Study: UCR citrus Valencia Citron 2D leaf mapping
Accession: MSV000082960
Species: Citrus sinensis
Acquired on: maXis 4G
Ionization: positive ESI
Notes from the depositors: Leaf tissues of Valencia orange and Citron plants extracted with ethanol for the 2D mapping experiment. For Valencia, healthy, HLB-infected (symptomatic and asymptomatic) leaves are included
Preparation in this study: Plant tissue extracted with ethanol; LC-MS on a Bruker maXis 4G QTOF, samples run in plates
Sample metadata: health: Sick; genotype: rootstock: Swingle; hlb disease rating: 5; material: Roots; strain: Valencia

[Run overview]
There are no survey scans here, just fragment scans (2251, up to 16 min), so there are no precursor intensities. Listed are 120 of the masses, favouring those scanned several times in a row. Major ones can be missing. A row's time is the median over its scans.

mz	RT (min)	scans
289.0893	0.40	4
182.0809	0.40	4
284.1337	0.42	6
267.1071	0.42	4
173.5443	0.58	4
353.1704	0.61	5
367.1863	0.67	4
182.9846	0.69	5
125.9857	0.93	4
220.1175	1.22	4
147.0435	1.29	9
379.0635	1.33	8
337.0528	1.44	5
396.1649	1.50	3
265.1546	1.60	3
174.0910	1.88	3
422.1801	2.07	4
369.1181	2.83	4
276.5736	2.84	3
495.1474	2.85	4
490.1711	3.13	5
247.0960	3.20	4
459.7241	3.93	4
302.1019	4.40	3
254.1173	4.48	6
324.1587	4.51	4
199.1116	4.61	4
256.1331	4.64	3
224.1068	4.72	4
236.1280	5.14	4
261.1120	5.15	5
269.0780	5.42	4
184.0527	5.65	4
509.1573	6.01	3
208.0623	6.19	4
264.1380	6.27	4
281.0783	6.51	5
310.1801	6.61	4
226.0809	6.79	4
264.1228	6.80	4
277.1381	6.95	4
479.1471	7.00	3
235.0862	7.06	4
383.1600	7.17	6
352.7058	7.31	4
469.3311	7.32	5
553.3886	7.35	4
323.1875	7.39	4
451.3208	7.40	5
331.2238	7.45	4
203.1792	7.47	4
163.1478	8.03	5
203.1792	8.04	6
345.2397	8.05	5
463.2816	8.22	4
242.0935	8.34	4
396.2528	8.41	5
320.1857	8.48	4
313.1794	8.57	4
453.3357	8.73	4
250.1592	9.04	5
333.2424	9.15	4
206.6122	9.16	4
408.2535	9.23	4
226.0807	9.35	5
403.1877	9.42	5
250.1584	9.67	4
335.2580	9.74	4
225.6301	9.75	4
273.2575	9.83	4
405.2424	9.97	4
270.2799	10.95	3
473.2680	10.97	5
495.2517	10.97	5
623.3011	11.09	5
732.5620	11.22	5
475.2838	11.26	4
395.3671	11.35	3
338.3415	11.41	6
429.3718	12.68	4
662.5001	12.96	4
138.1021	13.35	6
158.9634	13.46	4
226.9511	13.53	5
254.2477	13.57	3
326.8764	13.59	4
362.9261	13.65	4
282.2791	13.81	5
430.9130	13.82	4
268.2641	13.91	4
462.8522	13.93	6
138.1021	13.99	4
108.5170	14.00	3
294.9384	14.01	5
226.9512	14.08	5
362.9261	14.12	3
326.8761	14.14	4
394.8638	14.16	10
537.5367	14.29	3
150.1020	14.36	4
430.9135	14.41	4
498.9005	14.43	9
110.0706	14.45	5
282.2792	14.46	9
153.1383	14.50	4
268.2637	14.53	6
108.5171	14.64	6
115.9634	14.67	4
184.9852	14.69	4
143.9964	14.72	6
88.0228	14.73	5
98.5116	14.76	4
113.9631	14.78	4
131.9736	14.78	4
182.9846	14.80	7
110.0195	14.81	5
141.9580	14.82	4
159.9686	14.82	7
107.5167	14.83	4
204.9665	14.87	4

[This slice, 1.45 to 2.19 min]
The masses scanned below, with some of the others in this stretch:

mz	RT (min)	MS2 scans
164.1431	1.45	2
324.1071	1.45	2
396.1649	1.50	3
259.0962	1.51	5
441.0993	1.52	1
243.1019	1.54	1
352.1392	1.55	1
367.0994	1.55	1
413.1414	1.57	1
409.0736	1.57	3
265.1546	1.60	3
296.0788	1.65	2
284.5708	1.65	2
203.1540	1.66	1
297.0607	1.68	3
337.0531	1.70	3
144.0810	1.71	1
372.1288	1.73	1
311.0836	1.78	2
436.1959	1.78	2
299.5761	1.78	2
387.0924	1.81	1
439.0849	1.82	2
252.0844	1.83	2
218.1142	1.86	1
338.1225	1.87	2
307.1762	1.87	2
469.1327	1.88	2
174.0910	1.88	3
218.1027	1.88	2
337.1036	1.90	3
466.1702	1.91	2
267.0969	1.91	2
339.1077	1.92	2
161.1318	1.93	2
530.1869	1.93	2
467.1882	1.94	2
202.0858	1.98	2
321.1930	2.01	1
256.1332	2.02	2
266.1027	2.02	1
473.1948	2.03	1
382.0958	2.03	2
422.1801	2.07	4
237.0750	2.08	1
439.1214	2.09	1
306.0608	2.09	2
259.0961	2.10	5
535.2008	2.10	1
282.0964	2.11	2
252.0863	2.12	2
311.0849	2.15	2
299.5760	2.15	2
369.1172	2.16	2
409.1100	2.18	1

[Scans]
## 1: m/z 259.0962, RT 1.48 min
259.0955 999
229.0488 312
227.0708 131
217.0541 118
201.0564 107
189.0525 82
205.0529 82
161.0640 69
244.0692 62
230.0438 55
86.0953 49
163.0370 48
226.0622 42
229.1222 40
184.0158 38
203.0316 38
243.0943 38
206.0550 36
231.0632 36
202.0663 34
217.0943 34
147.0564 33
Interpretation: Losses from the precursor: C2H4 to 231.0632, C4H8 to 203.0316. Fragments with one fitting formula: 86.0953 C5H12N+. No formula scored well. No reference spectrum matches.

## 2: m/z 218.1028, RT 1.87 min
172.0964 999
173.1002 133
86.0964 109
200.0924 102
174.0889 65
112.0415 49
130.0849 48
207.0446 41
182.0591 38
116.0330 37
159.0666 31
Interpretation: Best ion formula, uncertain: C9H16NO5+. Likely class: Carboxylic acids and derivatives.
Candidates for C9H15NO5 [M+H]+, with the chance of each: 2-[(2-carboxyacetyl)amino]-4-methylpentanoic acid, CC(C)CC(NC(=O)CC(=O)O)C(=O)O (in silico) (0.11); not listed (0.89)
Peak formulas, by exact mass: 200.0924 C9H14NO4+ (H2O lost); 172.0964 C8H14NO3+ (CH2O2 lost); 130.0849 C6H12NO2+ (C3H4O3 lost); 86.0964 C5H12N+

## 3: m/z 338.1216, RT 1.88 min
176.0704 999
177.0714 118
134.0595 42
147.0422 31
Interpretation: C16H20NO7+; most likely C16H19NO7 as [M+H]+. No structure assigned.
Candidates for C16H19NO7 [M+H]+, with the chance of each: Cn1c(=O)cc(OC2OC(CO)C(O)C(O)C2O)c2ccccc21 (in silico) (0.14); not listed (0.86)
Peak formulas, by exact mass: 176.0704 C10H10NO2+; 134.0595 C8H8NO+

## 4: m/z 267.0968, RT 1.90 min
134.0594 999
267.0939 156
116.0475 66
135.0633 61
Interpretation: C12H15N2O5+; most likely C12H14N2O5 as [M+H]+. No structure assigned. Likely class: Carboxylic acids and derivatives.
Candidates for C12H14N2O5 [M+H]+, with the chance of each: CNc1ccccc1C(=O)NC(CC(=O)O)C(=O)O (in silico) (0.23); not listed (0.77)
Peak formulas, by exact mass: 267.0939 C12H15N2O5+ (precursor); 134.0594 C8H8NO+; 116.0475 C8H6N+

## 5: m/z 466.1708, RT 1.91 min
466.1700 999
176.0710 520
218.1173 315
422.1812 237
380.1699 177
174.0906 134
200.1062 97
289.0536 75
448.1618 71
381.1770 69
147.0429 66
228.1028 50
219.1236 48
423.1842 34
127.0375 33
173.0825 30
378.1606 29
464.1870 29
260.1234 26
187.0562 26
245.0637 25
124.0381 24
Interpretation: Best ion formula, uncertain: C22H28NO10+. This ion alone may not settle the call.
Peak formulas, by exact mass: 466.1700 C22H28NO10+ (precursor); 448.1618 C22H26NO9+ (H2O lost); 422.1812 C21H28NO8+ (CO2 lost); 380.1699 C19H26NO7+ (C3H2O3 lost); 289.0536 C11H13O9+; 245.0637 C10H13O7+; 228.1028 C14H14NO2+; 218.1173 C13H16NO2+; 200.1062 C13H14NO+; 176.0710 C10H10NO2+; 174.0906 C11H12NO+; 147.0429 C9H7O2+; 127.0375 C6H7O3+; 124.0381 C6H6NO2+

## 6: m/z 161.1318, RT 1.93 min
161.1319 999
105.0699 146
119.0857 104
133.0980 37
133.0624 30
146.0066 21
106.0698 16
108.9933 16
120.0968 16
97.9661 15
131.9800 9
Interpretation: Ion formula C12H17+; adduct and structure open. A better scan would help confirm this.
Peak formulas, by exact mass: 161.1319 C12H17+ (precursor); 119.0857 C9H11+ (C3H6 lost); 105.0699 C8H9+ (C4H8 lost)

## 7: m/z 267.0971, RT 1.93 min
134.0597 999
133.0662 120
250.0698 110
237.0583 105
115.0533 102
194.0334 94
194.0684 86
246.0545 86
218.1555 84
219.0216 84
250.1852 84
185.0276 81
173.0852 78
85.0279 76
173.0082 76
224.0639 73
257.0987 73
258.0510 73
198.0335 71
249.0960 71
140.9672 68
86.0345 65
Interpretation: C12H15N2O5+; most likely C12H14N2O5 as [M+H]+. No structure assigned. A better scan would help confirm this.
Peak formulas, by exact mass: 250.0698 C12H12NO5+ (NH3 lost); 134.0597 C8H8NO+; 115.0533 C9H7+; 85.0279 C4H5O2+

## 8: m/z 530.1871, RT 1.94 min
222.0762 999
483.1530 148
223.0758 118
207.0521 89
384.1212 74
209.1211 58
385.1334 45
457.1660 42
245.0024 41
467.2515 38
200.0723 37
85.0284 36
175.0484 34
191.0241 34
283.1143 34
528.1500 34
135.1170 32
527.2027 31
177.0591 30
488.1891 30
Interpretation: C23H32NO13+; most likely C23H31NO13 as [M+H]+. No structure assigned. A better scan would help confirm this.
Peak formulas, by exact mass: 457.1660 C21H29O11+ (C2H3NO2 lost); 385.1334 C14H25O12+; 223.0758 C15H11O2+; 222.0762 C11H12NO4+

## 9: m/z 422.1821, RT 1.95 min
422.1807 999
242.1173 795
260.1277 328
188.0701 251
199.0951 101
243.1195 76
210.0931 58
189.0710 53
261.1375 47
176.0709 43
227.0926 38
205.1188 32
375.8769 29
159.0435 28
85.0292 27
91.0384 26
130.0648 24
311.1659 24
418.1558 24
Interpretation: C21H28NO8+; most likely C21H27NO8 as [M+H]+. No structure assigned. Likely class: Quinolines and derivatives.
Candidates for C21H27NO8 [M+H]+, with the chance of each: COc1c2c(nc3ccccc13)OC(C)(C)C(OC1OC(CO)C(O)C(O)C1O)C2 (in silico) (0.12); not listed (0.88)
Peak formulas, by exact mass: 422.1807 C21H28NO8+ (precursor); 260.1277 C15H18NO3+; 242.1173 C15H16NO2+; 199.0951 C10H15O4+; 188.0701 C11H10NO2+; 176.0709 C10H10NO2+

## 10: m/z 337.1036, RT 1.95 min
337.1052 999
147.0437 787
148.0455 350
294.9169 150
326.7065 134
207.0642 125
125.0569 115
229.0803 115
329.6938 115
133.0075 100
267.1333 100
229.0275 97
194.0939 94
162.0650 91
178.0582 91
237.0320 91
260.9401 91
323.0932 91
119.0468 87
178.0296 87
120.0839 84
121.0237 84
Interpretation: Best ion formula, uncertain: C18H18NaO5+. A better scan would help confirm this.

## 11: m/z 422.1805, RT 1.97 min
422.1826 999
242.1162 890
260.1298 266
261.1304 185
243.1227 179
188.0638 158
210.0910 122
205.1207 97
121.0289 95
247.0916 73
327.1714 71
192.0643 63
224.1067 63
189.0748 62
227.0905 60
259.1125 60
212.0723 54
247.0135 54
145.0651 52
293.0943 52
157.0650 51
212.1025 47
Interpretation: Best ion formula, uncertain: C21H28NO8+. A better scan would help confirm this.
Peak formulas, by exact mass: 422.1826 C21H28NO8+ (precursor); 261.1304 C12H21O6+; 259.1125 C19H15O+; 243.1227 C12H19O5+; 242.1162 C15H16NO2+; 227.0905 C11H15O5+; 224.1067 C15H14NO+; 210.0910 C14H12NO+; 205.1207 C13H17O2+; 192.0643 C10H10NO3+; 189.0748 C8H13O5+; 157.0650 C11H9O+; 145.0651 C10H9O+; 121.0289 C7H5O2+

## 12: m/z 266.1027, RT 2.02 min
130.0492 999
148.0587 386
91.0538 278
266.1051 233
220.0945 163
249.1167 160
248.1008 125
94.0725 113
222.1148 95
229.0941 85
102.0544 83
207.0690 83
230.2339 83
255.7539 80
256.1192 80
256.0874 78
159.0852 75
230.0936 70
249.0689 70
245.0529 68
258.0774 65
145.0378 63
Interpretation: C13H16NO5+; most likely C13H15NO5 as [M+H]+. No structure assigned. Likely class: Carboxylic acids and derivatives.
Candidates for C13H15NO5 [M+H]+, with the chance of each: N-Phenylacetylglutamic acid, O=C(O)CCC(NC(=O)Cc1ccccc1)C(=O)O (0.19); not listed (0.81)
Peak formulas, by exact mass: 220.0945 C12H14NO3+ (CH2O2 lost); 148.0587 C5H10NO4+; 130.0492 C5H8NO3+; 102.0544 C4H8NO2+; 91.0538 C7H7+

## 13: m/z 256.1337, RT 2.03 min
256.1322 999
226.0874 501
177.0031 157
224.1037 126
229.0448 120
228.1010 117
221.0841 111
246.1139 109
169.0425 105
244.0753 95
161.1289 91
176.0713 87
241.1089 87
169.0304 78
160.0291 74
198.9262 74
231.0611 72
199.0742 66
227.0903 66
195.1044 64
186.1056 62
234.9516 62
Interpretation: Best ion formula, uncertain: C16H18NO2+.

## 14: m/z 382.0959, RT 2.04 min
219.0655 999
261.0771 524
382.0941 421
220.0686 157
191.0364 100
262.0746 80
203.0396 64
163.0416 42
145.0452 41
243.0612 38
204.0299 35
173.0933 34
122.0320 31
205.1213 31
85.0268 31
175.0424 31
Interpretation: Best ion formula, uncertain: C17H20NO7S+.
Peak formulas, by exact mass: 382.0941 C17H20NO7S+ (precursor); 262.0746 C10H16NO5S+; 261.0771 C11H17O5S+; 191.0364 C7H11O4S+; 163.0416 C6H11O3S+

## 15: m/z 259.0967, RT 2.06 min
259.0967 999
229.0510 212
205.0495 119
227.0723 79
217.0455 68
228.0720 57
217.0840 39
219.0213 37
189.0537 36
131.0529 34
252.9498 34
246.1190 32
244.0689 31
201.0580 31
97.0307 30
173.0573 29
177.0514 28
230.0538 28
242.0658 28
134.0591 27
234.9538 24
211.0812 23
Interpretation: Best ion formula, uncertain: C15H15O4+.

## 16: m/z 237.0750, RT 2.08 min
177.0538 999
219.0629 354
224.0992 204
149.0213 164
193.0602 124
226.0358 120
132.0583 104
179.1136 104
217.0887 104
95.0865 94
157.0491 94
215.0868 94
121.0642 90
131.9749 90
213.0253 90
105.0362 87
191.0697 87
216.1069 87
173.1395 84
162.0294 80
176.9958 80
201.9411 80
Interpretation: Ion formula C12H13O5+; adduct and structure open.
Peak formulas, by exact mass: 219.0629 C12H11O4+ (H2O lost); 191.0697 C11H11O3+ (CH2O2 lost); 177.0538 C10H9O3+ (C2H4O2 lost); 157.0491 C7H9O4+ (C5H4O lost); 149.0213 C8H5O3+ (C4H8O2 lost); 121.0642 C8H9O+

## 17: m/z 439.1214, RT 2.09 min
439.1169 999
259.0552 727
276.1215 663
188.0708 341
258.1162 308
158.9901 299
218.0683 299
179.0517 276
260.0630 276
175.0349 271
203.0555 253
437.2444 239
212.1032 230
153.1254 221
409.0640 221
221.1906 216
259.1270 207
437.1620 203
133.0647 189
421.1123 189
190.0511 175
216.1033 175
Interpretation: Best ion formula, uncertain: C18H24NaO11+.
Peak formulas, by exact mass: 439.1169 C18H24NaO11+ (precursor); 421.1123 C18H22NaO10+ (H2O lost); 259.1270 C14H20NaO3+; 259.0552 C12H12NaO5+; 203.0555 C8H11O6+; 175.0349 C8H8NaO3+; 158.9901 C3H4NaO6+; 133.0647 C9H9O+

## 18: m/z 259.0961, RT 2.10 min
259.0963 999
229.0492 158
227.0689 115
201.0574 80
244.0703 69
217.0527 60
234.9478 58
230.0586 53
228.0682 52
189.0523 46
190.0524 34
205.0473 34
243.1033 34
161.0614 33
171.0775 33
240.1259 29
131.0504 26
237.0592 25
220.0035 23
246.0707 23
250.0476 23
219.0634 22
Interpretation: Losses from the precursor: CH4O to 227.0689. No formula scored well. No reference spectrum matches.

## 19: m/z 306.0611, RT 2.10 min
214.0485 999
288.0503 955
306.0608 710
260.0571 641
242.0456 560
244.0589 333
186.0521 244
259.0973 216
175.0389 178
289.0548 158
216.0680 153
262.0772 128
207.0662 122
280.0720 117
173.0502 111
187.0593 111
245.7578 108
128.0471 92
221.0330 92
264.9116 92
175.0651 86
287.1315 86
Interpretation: C14H12NO7+; most likely C14H11NO7 as [M+H]+. No structure assigned.
Candidates for C14H11NO7 [M+H]+, with the chance of each: 2-[(8-methoxy-2-oxochromen-3-yl)amino]but-2-enedioic acid, COc1cccc2cc(NC(=CC(=O)O)C(=O)O)c(=O)oc12 (0.08); 2-[(6-methoxy-2-oxochromen-3-yl)amino]but-2-enedioic acid, COc1ccc2oc(=O)c(NC(=CC(=O)O)C(=O)O)cc2c1 (0.03); not listed (0.89)
Peak formulas, by exact mass: 306.0608 C14H12NO7+ (precursor); 288.0503 C14H10NO6+ (H2O lost); 244.0589 C13H10NO4+ (CH2O3 lost); 242.0456 C13H8NO4+ (CH2O2 + H2O lost); 214.0485 C12H8NO3+ (C2H4O4 lost); 175.0389 C10H7O3+

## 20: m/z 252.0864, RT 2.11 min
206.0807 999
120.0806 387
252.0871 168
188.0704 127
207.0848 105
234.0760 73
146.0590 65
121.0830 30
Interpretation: [M+H]+ of C12H13NO5, probably n-carboxyacetyl-d-phenylalanine, O=C(O)CC(=O)NC(Cc1ccccc1)C(=O)O. Likely class: Carboxylic acids and derivatives.
Candidates for C12H13NO5 [M+H]+, with the chance of each: n-carboxyacetyl-d-phenylalanine, O=C(O)CC(=O)NC(Cc1ccccc1)C(=O)O (0.74); not listed (0.26)
Peak formulas, by exact mass: 252.0871 C12H14NO5+ (precursor); 234.0760 C12H12NO4+ (H2O lost); 206.0807 C11H12NO3+ (CH2O2 lost); 188.0704 C11H10NO2+ (CH2O2 + H2O lost); 146.0590 C9H8NO+; 120.0806 C8H10N+ phenylalanine immonium

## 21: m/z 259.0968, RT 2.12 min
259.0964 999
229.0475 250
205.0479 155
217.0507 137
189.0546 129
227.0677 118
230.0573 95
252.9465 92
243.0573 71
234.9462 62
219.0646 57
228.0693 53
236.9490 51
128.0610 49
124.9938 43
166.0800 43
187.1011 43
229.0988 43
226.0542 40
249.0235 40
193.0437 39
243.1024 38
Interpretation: Ion formula C15H15O4+; adduct and structure open.

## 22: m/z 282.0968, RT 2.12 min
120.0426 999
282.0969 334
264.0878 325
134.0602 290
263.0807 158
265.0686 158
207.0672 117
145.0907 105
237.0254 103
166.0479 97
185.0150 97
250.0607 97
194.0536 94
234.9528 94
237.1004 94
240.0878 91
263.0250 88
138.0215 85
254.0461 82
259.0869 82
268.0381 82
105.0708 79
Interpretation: C13H16NO6+; most likely C13H17NO7 as [M+H-H2O]+. No structure assigned. A better scan would help confirm this.
Candidates for C13H17NO7 [M+H-H2O]+, with the chance of each: Nc1ccc(C(=O)OCC2OC(O)C(O)C(O)C2O)cc1 (in silico) (0.12); anthraniloyl-O-glucose, Nc1ccccc1C(=O)OC1OC(CO)C(O)C(O)C1O (0.05); Nc1ccccc1C(=O)OCC1OC(O)C(O)C(O)C1O (in silico) (0.04); Nc1ccc(C(=O)OCC(O)C(O)C(O)C(O)C=O)cc1 (in silico) (0.03); not listed (0.76)
Peak formulas, by exact mass: 282.0969 C13H16NO6+ (precursor); 265.0686 C13H13O6+ (NH3 lost); 264.0878 C13H14NO5+ (H2O lost); 166.0479 C8H8NO3+; 134.0602 C8H8NO+; 120.0426 C7H6NO+; 105.0708 C8H9+

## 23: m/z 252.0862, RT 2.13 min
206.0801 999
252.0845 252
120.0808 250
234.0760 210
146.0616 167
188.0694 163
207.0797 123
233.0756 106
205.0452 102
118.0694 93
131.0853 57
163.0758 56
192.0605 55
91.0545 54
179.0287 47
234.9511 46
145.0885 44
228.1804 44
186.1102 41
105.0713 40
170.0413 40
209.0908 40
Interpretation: C12H14NO5+; most likely C12H13NO5 as [M+H]+. No structure assigned.
Peak formulas, by exact mass: 252.0845 C12H14NO5+ (precursor); 234.0760 C12H12NO4+ (H2O lost); 206.0801 C11H12NO3+ (CH2O2 lost); 188.0694 C11H10NO2+ (CH2O2 + H2O lost); 163.0758 C10H11O2+ (C2H3NO3 lost); 131.0853 C10H11+; 120.0808 C8H10N+; 91.0545 C7H7+

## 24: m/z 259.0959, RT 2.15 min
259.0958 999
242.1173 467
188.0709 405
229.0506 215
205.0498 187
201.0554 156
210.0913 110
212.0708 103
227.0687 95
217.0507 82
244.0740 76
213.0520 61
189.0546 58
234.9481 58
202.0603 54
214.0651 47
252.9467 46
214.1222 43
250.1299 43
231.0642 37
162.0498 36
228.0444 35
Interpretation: C15H15O4+; most likely C15H14O4 as [M+H]+. No structure assigned.

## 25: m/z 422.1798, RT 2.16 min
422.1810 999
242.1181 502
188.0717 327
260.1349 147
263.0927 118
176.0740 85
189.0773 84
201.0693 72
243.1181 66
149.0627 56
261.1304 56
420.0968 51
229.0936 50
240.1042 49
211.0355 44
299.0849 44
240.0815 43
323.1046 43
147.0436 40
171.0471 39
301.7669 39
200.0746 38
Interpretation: Ion formula C21H28NO8+; adduct and structure open. A better scan would help confirm this.

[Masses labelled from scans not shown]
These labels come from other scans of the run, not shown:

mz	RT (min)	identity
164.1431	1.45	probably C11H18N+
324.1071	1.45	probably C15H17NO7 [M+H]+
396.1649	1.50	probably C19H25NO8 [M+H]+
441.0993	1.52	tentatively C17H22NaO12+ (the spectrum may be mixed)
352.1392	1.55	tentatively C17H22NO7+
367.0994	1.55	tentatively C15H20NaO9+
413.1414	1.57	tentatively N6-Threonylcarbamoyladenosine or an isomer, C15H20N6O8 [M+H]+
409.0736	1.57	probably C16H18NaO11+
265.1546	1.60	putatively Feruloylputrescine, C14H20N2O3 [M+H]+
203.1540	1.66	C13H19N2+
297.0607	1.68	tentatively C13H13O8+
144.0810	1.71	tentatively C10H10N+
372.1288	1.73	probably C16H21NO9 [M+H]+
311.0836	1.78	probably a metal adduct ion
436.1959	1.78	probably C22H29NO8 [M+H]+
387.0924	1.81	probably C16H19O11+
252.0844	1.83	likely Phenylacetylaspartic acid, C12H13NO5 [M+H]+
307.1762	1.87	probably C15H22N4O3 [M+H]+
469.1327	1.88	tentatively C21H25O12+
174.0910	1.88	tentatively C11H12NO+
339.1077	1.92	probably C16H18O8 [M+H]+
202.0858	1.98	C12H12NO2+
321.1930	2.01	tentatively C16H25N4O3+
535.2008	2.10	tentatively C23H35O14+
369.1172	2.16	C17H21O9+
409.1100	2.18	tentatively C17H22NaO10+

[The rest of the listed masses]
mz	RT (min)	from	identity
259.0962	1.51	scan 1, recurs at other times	unlabelled (perhaps background, or a peak's tail)
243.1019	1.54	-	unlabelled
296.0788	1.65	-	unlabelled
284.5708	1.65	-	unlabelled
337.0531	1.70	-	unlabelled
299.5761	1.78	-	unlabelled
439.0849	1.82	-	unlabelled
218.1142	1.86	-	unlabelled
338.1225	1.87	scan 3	probably C16H19NO7 [M+H]+
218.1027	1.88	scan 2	tentatively C9H16NO5+
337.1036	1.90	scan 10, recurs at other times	tentatively C18H18NaO5+ (perhaps background, or a peak's tail)
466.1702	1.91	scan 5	tentatively C22H28NO10+
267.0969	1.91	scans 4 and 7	probably C12H14N2O5 [M+H]+
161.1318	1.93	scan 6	probably C12H17+
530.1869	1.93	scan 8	probably C23H31NO13 [M+H]+
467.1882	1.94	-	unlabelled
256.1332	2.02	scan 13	tentatively C16H18NO2+
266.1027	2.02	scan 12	probably C13H15NO5 [M+H]+
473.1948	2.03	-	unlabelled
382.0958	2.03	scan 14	tentatively C17H20NO7S+
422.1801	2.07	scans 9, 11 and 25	probably C21H27NO8 [M+H]+
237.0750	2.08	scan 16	C12H13O5+
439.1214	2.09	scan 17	tentatively C18H24NaO11+
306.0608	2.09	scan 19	probably C14H11NO7 [M+H]+
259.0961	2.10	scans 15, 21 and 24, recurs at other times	probably C15H14O4 [M+H]+ (perhaps background, or a peak's tail)
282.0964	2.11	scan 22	probably C13H17NO7 [M+H-H2O]+
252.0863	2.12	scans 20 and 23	likely n-carboxyacetyl-d-phenylalanine, C12H13NO5 [M+H]+
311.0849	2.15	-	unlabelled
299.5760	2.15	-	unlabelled